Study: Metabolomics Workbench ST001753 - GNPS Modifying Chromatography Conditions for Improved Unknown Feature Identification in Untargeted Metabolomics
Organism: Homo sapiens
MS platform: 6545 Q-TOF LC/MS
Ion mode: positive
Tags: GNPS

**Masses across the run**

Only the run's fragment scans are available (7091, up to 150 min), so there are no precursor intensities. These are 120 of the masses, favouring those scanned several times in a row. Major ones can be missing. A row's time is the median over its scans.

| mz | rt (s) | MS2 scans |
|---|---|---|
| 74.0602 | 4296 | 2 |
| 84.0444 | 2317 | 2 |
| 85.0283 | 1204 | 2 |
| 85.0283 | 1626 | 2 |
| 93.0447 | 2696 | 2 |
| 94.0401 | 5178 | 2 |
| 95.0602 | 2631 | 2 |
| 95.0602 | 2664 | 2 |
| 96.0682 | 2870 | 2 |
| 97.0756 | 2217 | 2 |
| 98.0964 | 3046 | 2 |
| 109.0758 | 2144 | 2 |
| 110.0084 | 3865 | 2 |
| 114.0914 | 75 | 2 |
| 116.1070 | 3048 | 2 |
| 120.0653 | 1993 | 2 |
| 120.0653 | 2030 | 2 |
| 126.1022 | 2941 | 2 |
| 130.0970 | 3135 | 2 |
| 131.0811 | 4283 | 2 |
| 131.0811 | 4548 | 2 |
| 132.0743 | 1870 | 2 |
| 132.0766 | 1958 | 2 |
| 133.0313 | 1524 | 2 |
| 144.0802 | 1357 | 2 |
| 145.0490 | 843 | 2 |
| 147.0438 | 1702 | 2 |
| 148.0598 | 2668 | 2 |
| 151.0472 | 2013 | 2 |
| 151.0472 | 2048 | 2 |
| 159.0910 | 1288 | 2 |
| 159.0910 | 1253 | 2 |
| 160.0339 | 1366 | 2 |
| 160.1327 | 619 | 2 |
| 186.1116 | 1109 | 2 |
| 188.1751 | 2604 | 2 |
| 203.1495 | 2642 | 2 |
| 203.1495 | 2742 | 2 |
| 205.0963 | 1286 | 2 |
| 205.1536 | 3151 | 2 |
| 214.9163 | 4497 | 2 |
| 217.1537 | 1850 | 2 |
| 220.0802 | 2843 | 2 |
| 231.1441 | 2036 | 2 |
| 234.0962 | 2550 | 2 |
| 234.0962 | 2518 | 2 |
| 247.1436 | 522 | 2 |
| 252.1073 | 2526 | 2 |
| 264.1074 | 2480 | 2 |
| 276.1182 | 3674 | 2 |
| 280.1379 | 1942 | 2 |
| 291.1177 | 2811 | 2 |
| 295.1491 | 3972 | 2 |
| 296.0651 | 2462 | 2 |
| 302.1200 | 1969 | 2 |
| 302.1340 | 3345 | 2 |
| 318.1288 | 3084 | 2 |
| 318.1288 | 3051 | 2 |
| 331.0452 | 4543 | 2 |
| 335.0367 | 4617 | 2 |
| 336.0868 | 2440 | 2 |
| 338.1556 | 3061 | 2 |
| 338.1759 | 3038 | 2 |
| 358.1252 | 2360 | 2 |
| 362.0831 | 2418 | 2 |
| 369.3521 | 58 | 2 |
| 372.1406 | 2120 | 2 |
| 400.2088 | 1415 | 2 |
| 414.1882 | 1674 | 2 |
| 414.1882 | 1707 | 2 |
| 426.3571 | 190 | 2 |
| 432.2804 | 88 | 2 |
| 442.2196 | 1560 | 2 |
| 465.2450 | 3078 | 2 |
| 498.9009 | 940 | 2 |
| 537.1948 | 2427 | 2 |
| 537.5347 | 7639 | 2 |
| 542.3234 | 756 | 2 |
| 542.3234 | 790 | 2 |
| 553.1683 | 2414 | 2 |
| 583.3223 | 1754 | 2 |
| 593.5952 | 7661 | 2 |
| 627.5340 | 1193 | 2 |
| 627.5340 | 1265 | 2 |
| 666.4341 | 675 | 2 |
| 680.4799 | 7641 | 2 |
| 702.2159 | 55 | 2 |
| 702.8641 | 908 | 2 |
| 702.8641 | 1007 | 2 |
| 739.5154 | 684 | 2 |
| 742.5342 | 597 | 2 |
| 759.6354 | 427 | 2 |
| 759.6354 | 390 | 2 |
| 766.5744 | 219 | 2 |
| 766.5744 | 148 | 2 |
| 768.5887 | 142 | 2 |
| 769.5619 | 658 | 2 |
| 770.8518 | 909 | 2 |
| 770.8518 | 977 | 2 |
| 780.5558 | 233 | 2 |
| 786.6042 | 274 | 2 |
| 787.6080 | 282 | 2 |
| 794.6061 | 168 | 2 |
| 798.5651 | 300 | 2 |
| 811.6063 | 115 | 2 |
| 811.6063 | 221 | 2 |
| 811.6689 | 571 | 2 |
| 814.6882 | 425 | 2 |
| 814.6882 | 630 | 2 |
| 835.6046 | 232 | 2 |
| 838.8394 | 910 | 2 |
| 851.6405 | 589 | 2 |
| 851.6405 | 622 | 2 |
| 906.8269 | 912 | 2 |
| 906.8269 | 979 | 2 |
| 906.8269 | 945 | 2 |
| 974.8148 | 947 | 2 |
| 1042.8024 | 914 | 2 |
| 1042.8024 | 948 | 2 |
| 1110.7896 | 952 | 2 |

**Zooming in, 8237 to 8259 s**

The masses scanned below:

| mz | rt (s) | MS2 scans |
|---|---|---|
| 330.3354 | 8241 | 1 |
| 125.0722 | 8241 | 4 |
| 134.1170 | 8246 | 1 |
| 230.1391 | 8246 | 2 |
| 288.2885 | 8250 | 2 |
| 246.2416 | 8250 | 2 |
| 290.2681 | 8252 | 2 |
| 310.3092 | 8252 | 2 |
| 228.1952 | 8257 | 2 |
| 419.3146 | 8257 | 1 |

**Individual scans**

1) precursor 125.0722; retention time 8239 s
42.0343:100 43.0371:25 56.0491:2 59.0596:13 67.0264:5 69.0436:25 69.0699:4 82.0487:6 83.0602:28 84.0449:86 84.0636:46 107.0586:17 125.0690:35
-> Composition C6H9N2O+; not identified further.
Assigned peaks:
  42.0343 = C2H4N+
  59.0596 = C2H7N2+
  69.0436 = C3H5N2+
  69.0699 = C5H9+
  83.0602 = C4H7N2+
  84.0449 = C4H6NO+

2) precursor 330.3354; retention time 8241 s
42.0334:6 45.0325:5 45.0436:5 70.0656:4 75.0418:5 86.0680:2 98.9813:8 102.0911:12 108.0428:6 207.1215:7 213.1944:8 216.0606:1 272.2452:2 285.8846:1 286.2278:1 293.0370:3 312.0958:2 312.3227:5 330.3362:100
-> Small ions: 70.0656 C4H8N+, 45.0325 C2H5O+, 42.0334 C2H4N+. No confident formula. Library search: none.

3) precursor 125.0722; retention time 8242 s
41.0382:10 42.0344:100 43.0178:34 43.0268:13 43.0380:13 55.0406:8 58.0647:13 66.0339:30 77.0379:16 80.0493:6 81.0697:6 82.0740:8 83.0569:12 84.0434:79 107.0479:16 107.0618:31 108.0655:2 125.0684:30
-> Losses from the precursor: H2O to 107.0618. Small ions: 81.0697 C6H9+, 80.0493 C5H6N+, 66.0339 C4H4N+, 58.0647 C3H8N+, 43.0178 C2H3O+, 42.0344 C2H4N+, 41.0382 C3H5+. No confident formula. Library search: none.

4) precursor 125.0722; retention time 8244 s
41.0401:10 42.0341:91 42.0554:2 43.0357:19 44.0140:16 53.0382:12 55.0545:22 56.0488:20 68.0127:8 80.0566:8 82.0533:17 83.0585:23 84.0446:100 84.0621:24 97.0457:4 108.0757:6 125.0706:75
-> Composition C6H9N2O+; not identified further.
Assigned peaks:
  42.0341 = C2H4N+
  44.0140 = CH2NO+
  53.0382 = C4H5+
  55.0545 = C4H7+
  56.0488 = C3H6N+
  68.0127 = C3H2NO+
  84.0446 = C4H6NO+
  125.0706 = C6H9N2O+ (precursor)

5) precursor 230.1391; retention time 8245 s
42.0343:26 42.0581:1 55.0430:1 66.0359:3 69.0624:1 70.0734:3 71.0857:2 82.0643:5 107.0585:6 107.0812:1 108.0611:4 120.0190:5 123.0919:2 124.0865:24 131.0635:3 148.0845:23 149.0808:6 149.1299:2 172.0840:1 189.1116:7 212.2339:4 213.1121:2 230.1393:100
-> Ion formula probably C12H16N5+. The call may need more than this one scan.
Assigned peaks:
  42.0343 = C2H4N+
  71.0857 = C5H11+
  82.0643 = C5H8N+
  123.0919 = C7H11N2+
  124.0865 = C6H10N3+
  149.0808 = C7H9N4+
  213.1121 = C12H13N4+
  230.1393 = C12H16N5+ (precursor)

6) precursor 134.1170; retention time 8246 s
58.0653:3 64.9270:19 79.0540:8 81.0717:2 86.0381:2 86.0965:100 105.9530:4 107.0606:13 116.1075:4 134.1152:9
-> Likely formula C6H15NO2 ([M+H]+, ion C6H16NO2+).
Assigned peaks:
  86.0965 = C5H12N+

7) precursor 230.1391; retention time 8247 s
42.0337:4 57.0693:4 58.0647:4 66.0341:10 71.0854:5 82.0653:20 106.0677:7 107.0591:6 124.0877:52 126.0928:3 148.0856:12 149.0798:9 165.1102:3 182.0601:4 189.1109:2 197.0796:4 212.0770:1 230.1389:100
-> Composition C12H16N5+; not identified further.
Assigned peaks:
  42.0337 = C2H4N+
  57.0693 = C4H9+
  58.0647 = C3H8N+
  66.0341 = C4H4N+
  71.0854 = C5H11+
  82.0653 = C5H8N+
  107.0591 = C6H7N2+
  124.0877 = C6H10N3+
  148.0856 = C8H10N3+
  230.1389 = C12H16N5+ (precursor)

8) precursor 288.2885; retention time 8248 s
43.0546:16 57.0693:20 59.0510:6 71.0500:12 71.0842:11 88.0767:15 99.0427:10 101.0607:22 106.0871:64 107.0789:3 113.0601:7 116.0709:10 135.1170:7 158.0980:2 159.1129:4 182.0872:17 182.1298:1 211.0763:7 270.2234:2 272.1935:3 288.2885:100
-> Composition C17H38NO2+; not identified further. Class: Fatty Acyls.
Assigned peaks:
  43.0546 = C3H7+
  57.0693 = C4H9+
  71.0500 = C4H7O+
  71.0842 = C5H11+
  101.0607 = C5H9O2+
  135.1170 = C10H15+
  288.2885 = C17H38NO2+ (precursor)

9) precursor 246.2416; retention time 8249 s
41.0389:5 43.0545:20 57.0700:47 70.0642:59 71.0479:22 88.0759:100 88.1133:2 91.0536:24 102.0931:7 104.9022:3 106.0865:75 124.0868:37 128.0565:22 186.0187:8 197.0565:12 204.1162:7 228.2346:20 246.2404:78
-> Composition C14H32NO2+; not identified further.
Assigned peaks:
  41.0389 = C3H5+
  43.0545 = C3H7+
  57.0700 = C4H9+
  71.0479 = C4H7O+
  246.2404 = C14H32NO2+ (precursor)

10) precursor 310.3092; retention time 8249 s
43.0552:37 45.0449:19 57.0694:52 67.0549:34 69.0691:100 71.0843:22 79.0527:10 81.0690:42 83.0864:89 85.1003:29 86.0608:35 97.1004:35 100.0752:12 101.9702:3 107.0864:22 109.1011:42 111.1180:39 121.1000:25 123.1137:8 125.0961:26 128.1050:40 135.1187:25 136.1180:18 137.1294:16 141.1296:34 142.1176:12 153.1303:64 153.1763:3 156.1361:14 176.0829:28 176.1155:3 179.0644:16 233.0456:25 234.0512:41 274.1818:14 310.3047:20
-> A weak lead: FA 20:1 amide, C20H39NO, [M+H]+.
Assigned peaks:
  43.0552 = C3H7+
  57.0694 = C4H9+
  67.0549 = C5H7+
  69.0691 = C5H9+
  71.0843 = C5H11+
  81.0690 = C6H9+
  83.0864 = C6H11+
  85.1003 = C6H13+
  86.0608 = C4H8NO+
  97.1004 = C7H13+
  100.0752 = C5H10NO+
  107.0864 = C8H11+
  109.1011 = C8H13+
  111.1180 = C8H15+
  121.1000 = C9H13+
  125.0961 = C8H13O+

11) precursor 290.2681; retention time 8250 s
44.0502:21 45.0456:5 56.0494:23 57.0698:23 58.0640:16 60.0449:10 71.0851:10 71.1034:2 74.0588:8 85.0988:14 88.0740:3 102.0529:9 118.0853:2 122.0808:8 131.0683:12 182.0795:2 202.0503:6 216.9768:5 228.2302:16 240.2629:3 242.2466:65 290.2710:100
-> Tentatively N,N-bis(2-hydroxyethyl)dodecan-1-amine oxide, CCCCCCCCCCCC[N+]([O-])(CCO)CCO or a related isomer (C16H35NO3, [M+H]+). Class: Organonitrogen compounds.
Assigned peaks:
  44.0502 = C2H6N+
  56.0494 = C3H6N+
  57.0698 = C4H9+
  58.0640 = C3H8N+
  60.0449 = C2H6NO+
  71.0851 = C5H11+
  74.0588 = C3H8NO+
  122.0808 = C4H12NO3+
  228.2302 = C14H30NO+
  242.2466 = C15H32NO+
  290.2710 = C16H36NO3+ (precursor)

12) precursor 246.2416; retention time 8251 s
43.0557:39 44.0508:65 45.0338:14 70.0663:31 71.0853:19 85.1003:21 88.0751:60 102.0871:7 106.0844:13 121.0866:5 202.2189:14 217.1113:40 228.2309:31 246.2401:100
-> Losses from the precursor: H2O to 228.2309. Small ions: 88.0751 C4H10NO+, 85.1003 C6H13+, 71.0853 C5H11+, 45.0338 C2H5O+. No confident formula. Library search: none.

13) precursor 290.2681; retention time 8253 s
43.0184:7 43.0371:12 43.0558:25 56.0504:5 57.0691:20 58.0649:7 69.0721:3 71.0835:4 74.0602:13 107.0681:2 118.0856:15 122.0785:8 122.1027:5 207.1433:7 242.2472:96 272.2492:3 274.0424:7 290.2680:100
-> Likely formula C16H35NO3 ([M+H]+, ion C16H36NO3+).
Assigned peaks:
  43.0184 = C2H3O+
  56.0504 = C3H6N+
  57.0691 = C4H9+
  58.0649 = C3H8N+
  74.0602 = C3H8NO+
  118.0856 = C5H12NO2+
  242.2472 = C15H32NO+
  290.2680 = C16H36NO3+ (precursor)

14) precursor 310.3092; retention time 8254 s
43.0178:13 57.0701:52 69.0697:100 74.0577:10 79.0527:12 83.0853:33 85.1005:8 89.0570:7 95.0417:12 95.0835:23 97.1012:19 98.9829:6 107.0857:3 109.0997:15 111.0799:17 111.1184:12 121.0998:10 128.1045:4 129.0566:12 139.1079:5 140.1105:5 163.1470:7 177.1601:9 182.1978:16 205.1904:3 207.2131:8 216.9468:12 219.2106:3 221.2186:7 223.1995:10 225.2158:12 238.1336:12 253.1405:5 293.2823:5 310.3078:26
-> Composition C20H40NO+; not identified further.
Assigned peaks:
  43.0178 = C2H3O+
  57.0701 = C4H9+
  69.0697 = C5H9+
  83.0853 = C6H11+
  85.1005 = C6H13+
  97.1012 = C7H13+
  111.0799 = C7H11O+
  121.0998 = C9H13+
  163.1470 = C12H19+
  293.2823 = C20H37O+
  310.3078 = C20H40NO+ (precursor)

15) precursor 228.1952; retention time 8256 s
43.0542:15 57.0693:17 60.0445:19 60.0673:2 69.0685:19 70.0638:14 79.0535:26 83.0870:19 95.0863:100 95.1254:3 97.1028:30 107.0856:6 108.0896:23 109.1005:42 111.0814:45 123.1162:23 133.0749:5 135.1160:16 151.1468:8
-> Likely formula C13H25NO2 ([M+H]+, ion C13H26NO2+).
Assigned peaks:
  43.0542 = C3H7+
  57.0693 = C4H9+
  60.0445 = C2H6NO+
  79.0535 = C6H7+
  95.0863 = C7H11+
  107.0856 = C8H11+
  109.1005 = C8H13+
  111.0814 = C7H11O+
  123.1162 = C9H15+
  135.1160 = C10H15+
  151.1468 = C11H19+

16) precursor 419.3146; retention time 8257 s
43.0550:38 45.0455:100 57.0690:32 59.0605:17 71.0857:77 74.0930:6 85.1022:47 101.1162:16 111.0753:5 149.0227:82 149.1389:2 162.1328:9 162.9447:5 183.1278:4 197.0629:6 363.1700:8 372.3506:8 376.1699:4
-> Ion formula probably C26H43O4+. The call may need more than this one scan.
Assigned peaks:
  43.0550 = C3H7+
  57.0690 = C4H9+
  71.0857 = C5H11+
  85.1022 = C6H13+
  149.0227 = C8H5O3+

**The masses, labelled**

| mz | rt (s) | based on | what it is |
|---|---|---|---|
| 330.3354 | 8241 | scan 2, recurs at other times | unknown (perhaps background, or a peak's tail) |
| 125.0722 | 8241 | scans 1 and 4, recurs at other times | C6H9N2O+ (perhaps background, or a peak's tail) |
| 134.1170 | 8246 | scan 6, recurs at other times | probably C6H15NO2 [M+H]+ (perhaps background, or a peak's tail) |
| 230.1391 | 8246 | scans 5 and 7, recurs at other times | tentatively C12H16N5+ (perhaps background, or a peak's tail) |
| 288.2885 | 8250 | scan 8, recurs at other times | C17H38NO2+ (perhaps background, or a peak's tail) |
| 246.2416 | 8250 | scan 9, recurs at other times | C14H32NO2+ (perhaps background, or a peak's tail) |
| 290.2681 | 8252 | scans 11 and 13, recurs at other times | tentatively N,N-bis(2-hydroxyethyl)dodecan-1-amine oxide or an isomer, C16H35NO3 [M+H]+, usually a lab contaminant (perhaps background, or a peak's tail) |
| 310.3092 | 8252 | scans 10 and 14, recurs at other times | tentatively FA 20:1 amide, C20H39NO [M+H]+ (perhaps background, or a peak's tail) |
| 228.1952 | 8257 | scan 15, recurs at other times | probably C13H25NO2 [M+H]+ (perhaps background, or a peak's tail) |
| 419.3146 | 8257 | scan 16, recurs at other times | tentatively C26H43O4+ (perhaps background, or a peak's tail) |